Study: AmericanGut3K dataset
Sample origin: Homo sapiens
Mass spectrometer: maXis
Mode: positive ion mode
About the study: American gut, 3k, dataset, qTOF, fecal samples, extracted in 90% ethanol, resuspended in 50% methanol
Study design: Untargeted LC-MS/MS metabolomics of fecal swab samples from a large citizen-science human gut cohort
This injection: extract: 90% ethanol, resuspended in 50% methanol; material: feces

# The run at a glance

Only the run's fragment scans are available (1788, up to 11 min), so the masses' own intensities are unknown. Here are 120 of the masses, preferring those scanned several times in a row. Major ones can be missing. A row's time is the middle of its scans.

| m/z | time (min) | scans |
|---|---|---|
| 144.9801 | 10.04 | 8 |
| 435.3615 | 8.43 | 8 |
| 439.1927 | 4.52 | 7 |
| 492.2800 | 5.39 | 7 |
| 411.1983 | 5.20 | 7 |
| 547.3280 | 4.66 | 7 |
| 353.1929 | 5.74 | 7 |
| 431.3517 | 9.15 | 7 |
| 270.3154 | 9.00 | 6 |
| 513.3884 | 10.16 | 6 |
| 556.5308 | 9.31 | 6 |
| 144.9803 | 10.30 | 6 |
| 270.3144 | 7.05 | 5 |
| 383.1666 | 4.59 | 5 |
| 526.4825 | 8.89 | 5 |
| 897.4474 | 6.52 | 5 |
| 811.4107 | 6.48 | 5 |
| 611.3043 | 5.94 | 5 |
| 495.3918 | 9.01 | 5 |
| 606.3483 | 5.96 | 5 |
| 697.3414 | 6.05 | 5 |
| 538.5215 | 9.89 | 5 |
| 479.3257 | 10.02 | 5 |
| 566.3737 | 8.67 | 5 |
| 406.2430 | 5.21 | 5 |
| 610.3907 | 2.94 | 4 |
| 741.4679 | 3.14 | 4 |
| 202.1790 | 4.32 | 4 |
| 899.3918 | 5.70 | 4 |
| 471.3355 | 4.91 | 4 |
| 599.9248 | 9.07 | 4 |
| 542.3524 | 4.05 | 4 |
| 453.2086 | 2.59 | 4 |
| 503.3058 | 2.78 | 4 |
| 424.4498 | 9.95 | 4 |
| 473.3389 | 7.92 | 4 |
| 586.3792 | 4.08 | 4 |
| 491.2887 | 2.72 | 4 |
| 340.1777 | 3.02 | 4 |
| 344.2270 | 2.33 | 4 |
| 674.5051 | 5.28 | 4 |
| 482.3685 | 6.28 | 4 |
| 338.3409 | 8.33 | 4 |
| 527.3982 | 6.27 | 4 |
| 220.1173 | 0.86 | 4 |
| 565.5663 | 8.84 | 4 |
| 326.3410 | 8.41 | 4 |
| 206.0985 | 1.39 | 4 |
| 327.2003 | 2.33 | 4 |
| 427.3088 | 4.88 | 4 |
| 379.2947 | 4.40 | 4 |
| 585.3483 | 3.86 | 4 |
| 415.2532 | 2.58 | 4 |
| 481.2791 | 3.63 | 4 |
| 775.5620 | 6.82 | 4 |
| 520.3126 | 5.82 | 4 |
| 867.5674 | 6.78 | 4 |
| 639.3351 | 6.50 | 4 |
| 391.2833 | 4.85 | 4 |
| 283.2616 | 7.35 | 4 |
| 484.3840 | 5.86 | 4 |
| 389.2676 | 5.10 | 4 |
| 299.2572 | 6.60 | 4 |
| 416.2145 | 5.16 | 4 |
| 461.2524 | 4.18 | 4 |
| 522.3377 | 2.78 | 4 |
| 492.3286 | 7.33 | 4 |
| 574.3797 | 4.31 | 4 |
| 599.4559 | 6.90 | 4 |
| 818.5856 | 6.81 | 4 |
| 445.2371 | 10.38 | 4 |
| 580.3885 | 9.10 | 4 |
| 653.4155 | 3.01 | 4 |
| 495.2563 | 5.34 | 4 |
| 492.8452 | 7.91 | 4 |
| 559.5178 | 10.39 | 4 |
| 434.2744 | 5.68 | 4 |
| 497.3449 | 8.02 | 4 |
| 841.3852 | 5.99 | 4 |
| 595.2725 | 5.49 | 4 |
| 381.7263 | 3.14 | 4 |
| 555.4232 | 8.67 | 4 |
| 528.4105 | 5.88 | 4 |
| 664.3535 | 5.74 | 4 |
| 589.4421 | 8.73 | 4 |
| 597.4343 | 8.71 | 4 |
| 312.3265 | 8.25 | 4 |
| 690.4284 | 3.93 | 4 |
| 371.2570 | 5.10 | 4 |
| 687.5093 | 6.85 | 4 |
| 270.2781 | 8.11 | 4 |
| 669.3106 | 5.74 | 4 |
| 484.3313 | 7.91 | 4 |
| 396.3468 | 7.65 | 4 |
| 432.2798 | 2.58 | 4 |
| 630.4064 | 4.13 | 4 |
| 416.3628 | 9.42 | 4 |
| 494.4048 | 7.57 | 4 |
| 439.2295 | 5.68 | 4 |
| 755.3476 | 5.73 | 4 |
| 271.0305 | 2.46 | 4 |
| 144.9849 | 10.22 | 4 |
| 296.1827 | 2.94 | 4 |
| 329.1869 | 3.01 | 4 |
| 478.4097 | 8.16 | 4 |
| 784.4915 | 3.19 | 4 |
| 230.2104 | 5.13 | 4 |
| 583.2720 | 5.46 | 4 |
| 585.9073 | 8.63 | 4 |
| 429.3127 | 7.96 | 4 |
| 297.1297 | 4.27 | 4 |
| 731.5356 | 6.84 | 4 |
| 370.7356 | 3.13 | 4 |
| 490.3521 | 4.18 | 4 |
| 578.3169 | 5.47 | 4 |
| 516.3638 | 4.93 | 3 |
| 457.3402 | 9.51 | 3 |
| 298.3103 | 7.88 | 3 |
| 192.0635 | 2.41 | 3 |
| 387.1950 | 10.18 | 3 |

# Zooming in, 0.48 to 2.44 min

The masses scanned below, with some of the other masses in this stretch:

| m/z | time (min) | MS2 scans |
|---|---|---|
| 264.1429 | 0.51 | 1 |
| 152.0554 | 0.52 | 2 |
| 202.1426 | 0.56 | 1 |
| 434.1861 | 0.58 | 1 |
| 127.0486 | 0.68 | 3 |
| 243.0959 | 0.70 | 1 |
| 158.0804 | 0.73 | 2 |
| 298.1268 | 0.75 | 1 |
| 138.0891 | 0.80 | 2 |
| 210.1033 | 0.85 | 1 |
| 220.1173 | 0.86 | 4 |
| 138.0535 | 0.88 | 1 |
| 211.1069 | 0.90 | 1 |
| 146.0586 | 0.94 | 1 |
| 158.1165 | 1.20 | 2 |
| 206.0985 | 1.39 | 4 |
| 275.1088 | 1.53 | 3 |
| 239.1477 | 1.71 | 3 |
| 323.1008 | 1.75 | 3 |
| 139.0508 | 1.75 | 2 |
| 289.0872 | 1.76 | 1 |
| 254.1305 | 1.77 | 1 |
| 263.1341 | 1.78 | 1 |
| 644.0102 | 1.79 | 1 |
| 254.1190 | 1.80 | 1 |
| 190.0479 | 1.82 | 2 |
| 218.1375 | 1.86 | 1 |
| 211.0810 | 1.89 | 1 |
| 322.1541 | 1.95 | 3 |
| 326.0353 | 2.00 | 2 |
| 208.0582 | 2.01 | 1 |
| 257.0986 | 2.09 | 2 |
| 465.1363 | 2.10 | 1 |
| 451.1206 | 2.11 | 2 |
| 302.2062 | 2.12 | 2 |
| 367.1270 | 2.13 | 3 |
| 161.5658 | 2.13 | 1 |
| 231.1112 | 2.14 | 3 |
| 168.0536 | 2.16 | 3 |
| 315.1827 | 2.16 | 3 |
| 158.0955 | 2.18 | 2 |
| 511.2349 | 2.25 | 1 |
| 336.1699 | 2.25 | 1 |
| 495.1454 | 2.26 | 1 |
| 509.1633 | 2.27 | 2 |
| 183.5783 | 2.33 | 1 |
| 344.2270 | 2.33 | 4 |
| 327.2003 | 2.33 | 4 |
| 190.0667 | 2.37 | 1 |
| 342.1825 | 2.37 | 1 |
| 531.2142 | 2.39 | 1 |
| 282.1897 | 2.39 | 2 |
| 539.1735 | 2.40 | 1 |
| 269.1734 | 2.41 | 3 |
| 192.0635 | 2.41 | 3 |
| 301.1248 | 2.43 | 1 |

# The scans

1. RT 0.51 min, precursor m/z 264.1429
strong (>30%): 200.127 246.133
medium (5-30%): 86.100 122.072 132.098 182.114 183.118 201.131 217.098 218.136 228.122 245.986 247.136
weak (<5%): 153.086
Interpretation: Ion C11H22NO6+, likely [M+H]+ of C11H21NO6; structure open. A better scan would help confirm this. Confidence 0.92.
Peak assignments: 246.133 = C11H20NO5+; 228.122 = C11H18NO4+; 200.127 = C10H18NO3+
Ranked candidates for C11H21NO6 [M+H]+: CC(C)CC(NCC(=O)C(O)C(O)CO)C(=O)O, p=0.17; CC(C)CC(NCC1(O)OCC(O)C1O)C(=O)O (in silico), p=0.05; other, p=0.78

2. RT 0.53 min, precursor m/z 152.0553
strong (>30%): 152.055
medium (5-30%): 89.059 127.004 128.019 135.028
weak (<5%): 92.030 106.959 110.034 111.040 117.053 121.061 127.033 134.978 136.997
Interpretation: Ion formula probably C4H10NO5+.

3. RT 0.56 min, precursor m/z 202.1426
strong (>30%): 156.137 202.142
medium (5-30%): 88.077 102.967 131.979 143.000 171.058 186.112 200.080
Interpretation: Ion formula probably C10H20NO3+. Confidence 0.70.
Peak assignments: 202.142 = C10H20NO3+ (precursor); 186.112 = C9H16NO3+; 156.137 = C9H18NO+

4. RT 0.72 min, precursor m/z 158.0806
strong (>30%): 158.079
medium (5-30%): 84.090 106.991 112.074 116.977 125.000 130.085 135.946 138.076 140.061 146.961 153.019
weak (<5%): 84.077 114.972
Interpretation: Ion formula C7H12NO3+; adduct and structure open.

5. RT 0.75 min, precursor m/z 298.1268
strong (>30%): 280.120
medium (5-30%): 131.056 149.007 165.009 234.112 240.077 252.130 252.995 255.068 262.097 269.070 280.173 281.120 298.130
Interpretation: Ion formula C14H20NO6+; adduct and structure open. A better scan would help confirm this.

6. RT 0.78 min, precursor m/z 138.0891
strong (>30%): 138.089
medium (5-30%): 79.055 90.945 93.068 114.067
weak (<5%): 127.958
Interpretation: Ion formula probably C6H13NNaO+.

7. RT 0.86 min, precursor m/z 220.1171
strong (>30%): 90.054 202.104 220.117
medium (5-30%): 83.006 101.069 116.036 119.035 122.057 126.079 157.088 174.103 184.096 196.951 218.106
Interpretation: Ion C9H18NO5+, likely [M+H]+ of C9H17NO5; structure open.

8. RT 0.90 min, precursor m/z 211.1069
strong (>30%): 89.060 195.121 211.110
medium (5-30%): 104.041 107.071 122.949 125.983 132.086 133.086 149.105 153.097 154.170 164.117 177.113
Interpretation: Fragments with one fitting formula: 133.086 C6H13O3+, 107.071 C4H11O3+, 89.060 C4H9O2+.

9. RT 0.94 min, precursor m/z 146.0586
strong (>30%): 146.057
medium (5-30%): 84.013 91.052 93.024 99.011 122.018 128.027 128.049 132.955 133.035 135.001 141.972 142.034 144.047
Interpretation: Precursor loses H2O to 128.049. Fragments with one fitting formula: 128.049 C9H6N+.

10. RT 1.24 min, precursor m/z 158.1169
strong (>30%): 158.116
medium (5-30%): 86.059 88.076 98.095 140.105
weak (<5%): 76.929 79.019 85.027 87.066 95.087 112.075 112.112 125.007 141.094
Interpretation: Ion C8H16NO2+, likely [M+H]+ of C8H15NO2; structure open. A better scan would help confirm this. Confidence 0.81.
Peak assignments: 158.116 = C8H16NO2+ (precursor); 112.112 = C7H14N+; 112.075 = C6H10NO+; 98.095 = C6H12N+; 88.076 = C4H10NO+; 86.059 = C4H8NO+; 85.027 = C4H5O2+

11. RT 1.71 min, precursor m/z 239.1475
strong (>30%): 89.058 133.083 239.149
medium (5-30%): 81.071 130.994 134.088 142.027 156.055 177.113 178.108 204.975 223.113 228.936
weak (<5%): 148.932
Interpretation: Ion formula C10H23O6+; adduct and structure open. A better scan would help confirm this.

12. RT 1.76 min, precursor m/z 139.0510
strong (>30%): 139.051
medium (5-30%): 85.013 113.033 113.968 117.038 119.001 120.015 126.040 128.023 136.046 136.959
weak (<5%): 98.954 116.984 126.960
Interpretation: Ion formula probably C6H7N2O2+. A better scan would help confirm this.

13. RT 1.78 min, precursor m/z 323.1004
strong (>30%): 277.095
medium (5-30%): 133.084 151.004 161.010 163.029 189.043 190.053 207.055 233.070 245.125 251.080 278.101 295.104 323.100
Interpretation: Ion formula probably C18H15N2O4+. A better scan would help confirm this.

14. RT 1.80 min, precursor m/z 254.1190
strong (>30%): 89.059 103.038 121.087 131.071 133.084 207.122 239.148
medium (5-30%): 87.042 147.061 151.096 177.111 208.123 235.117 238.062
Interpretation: Fragments with one fitting formula: 121.087 C5H13O3+, 89.059 C4H9O2+.

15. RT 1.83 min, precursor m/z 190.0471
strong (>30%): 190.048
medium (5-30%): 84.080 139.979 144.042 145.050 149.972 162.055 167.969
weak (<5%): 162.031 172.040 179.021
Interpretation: Precursor loses CH2O2 to 144.042.

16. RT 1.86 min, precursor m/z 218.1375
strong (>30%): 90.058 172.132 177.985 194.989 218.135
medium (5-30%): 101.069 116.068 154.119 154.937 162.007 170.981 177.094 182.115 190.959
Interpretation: Ion formula C10H20NO4+; adduct and structure open. A better scan would help confirm this.

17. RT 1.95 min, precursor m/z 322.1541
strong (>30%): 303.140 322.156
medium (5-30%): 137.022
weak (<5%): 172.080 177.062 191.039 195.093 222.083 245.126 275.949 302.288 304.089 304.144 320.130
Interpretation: Ion formula probably C19H20N3O2+. A better scan would help confirm this.

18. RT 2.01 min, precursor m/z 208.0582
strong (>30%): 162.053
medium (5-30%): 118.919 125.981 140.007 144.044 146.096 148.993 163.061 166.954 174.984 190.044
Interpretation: Precursor loses CH2O2 to 162.053.

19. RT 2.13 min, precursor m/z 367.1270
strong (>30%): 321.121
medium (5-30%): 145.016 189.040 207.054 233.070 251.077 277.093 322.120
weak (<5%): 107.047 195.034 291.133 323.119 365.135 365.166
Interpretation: Ion C20H19N2O5+, likely [M+H]+ of C20H18N2O5; structure open. A better scan would help confirm this. Confidence 0.73.
Peak assignments: 321.121 = C19H17N2O3+; 277.093 = C14H15NO5+•; 233.070 = C15H9N2O+; 207.054 = C13H7N2O+

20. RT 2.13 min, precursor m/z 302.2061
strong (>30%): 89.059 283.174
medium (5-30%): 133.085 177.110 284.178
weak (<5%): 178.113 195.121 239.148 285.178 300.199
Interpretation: Reads as magnesium adduct ion (MgC16H31O2Na+). Confidence 0.53.

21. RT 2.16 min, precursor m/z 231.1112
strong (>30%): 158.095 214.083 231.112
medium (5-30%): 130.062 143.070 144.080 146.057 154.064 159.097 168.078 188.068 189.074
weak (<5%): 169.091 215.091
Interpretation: Ion formula probably C13H15N2O2+. A better scan would help confirm this.

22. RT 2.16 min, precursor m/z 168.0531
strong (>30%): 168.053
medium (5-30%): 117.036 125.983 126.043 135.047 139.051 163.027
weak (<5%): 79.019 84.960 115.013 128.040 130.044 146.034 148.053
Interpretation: Precursor loses C2H2O to 126.043.

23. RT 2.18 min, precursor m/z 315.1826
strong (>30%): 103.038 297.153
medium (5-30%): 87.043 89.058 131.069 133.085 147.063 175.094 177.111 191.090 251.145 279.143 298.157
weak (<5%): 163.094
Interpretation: Reads as magnesium adduct ion (MgC15H31O3S+). Confidence 0.50.

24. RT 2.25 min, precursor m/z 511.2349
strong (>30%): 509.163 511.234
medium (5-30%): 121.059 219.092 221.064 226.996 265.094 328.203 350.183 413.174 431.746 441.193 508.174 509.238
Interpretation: Ion formula probably C20H40NaO13+. This ion alone may not settle the call.

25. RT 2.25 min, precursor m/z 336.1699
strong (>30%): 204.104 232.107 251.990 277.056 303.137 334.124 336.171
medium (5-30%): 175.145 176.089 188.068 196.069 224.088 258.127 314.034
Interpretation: Ion formula probably C20H22N3O2+.

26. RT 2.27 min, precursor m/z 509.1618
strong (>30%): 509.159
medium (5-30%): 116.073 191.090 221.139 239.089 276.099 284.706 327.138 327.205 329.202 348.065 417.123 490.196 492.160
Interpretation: Ion formula probably C22H30NaO12+. A better scan would help confirm this.

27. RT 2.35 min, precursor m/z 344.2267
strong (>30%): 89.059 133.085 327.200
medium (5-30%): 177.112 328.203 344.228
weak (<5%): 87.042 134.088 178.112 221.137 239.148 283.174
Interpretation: Best structure, with high confidence: heptaethylene glycol, OCCOCCOCCOCCOCCOCCOCCO (C14H30O8, [M+NH4]+). Confidence 0.97. Class: Organooxygen compounds.
Peak assignments: 344.228 = C14H34NO8+ (precursor); 327.200 = C14H31O8+; 133.085 = C6H13O3+; 89.059 = C4H9O2+
Ranked candidates for C14H30O8 [M+NH4]+: heptaethylene glycol, OCCOCCOCCOCCOCCOCCOCCO, p=0.97; other, p=0.03

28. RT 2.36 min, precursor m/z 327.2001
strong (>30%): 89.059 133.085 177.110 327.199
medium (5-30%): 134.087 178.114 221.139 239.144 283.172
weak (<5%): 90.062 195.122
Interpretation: Appears at about the same time as scan 27, and together they fit one molecule, C14H30O8, as [M+NH4]+ there and [M+H]+ here. [M+H]+ of C14H30O8; best candidate, uncertain: heptaethylene glycol, OCCOCCOCCOCCOCCOCCOCCO. A better scan would help confirm this. Confidence 0.53.
Peak assignments: 327.199 = C14H31O8+ (precursor); 221.139 = C10H21O5+; 133.085 = C6H13O3+; 89.059 = C4H9O2+
Ranked candidates for C14H30O8 [M+H]+: heptaethylene glycol, OCCOCCOCCOCCOCCOCCOCCO, p=0.53; other, p=0.47

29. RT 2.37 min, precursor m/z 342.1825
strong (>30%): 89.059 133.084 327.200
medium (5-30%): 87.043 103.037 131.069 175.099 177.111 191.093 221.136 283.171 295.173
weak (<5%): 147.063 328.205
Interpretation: Reads as magnesium adduct ion (MgC18H28N3S+). Confidence 0.64.

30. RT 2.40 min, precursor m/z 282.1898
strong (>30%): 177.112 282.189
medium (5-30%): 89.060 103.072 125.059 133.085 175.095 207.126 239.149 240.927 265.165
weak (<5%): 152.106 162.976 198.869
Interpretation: Ion formula probably C12H28NO6+. A better scan would help confirm this. Confidence 0.89.
Peak assignments: 282.189 = C12H28NO6+ (precursor); 265.165 = C12H25O6+; 239.149 = C10H23O6+; 152.106 = C9H14NO+; 133.085 = C6H13O3+; 125.059 = C7H9O2+; 89.060 = C4H9O2+

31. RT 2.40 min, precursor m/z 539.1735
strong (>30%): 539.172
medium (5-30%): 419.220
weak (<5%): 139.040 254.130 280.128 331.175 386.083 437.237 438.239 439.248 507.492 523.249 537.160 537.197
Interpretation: Ion formula probably C23H32NaO13+.

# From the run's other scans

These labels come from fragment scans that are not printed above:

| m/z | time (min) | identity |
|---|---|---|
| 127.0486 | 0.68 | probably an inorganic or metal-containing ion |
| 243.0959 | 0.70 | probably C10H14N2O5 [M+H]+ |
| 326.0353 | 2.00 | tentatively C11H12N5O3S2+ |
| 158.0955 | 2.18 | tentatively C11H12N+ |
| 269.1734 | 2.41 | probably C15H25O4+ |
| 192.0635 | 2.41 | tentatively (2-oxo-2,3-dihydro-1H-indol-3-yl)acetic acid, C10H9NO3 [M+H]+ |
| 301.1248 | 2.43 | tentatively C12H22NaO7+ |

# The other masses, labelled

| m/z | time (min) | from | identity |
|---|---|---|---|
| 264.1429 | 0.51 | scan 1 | probably C11H21NO6 [M+H]+ |
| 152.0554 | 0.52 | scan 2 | tentatively C4H10NO5+ |
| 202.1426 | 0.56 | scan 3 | tentatively C10H20NO3+ |
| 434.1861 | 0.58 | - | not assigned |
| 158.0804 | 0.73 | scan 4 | probably C7H12NO3+ |
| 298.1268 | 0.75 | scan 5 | probably C14H20NO6+ |
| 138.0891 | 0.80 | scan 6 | tentatively C6H13NNaO+ |
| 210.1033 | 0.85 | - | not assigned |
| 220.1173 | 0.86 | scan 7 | probably C9H17NO5 [M+H]+ |
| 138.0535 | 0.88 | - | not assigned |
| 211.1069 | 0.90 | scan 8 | not assigned |
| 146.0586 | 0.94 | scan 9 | not assigned |
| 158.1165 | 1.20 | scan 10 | probably C8H15NO2 [M+H]+ |
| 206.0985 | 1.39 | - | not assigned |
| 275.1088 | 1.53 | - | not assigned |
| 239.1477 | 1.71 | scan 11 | probably C10H23O6+ |
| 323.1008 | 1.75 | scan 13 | tentatively C18H15N2O4+ |
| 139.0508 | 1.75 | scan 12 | tentatively C6H7N2O2+ |
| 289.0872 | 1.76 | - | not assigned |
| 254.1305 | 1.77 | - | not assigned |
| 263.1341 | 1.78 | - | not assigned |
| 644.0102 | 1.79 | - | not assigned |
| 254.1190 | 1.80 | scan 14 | not assigned |
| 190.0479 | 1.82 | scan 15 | not assigned |
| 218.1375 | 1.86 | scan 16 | probably C10H20NO4+ |
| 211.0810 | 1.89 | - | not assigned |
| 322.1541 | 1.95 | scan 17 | tentatively C19H20N3O2+ |
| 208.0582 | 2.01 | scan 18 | not assigned |
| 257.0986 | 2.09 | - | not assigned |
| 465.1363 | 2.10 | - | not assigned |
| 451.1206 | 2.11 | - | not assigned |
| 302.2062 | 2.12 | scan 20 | probably a magnesium adduct ion |
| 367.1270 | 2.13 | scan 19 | probably C20H18N2O5 [M+H]+ |
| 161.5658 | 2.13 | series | probably a PEG-type polymer or detergent, in a series 44.026 Da apart in neutral mass |
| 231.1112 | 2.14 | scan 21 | tentatively C13H15N2O2+ |
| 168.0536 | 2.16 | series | probably a PEG-type polymer or detergent, in a series 44.026 Da apart in neutral mass |
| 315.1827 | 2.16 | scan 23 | probably a magnesium adduct ion |
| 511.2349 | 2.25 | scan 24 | tentatively C20H40NaO13+ |
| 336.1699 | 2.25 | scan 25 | tentatively C20H22N3O2+ |
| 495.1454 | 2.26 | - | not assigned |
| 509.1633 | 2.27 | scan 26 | tentatively C22H30NaO12+ |
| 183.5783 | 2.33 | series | probably a PEG-type polymer or detergent, in a series 44.026 Da apart in neutral mass |
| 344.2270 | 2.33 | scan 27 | heptaethylene glycol, C14H30O8 [M+NH4]+, usually a lab contaminant |
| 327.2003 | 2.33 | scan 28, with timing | probably [M+H]+ of the molecule that gives 344.2270 (heptaethylene glycol), usually a lab contaminant |
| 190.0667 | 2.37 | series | probably a PEG-type polymer or detergent, in a series 44.026 Da apart in neutral mass |
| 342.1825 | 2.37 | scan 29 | probably a magnesium adduct ion, in a PEG-type series, so probably a contaminant |
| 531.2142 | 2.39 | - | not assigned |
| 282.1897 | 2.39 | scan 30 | tentatively C12H28NO6+ |
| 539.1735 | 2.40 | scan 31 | tentatively C23H32NaO13+ |

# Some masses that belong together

- At 2.33 min, 2 masses probably come from one molecule, heptaethylene glycol (C14H30O8), usually a lab contaminant: 344.2270 [M+NH4]+ and 327.2003 [M+H]+.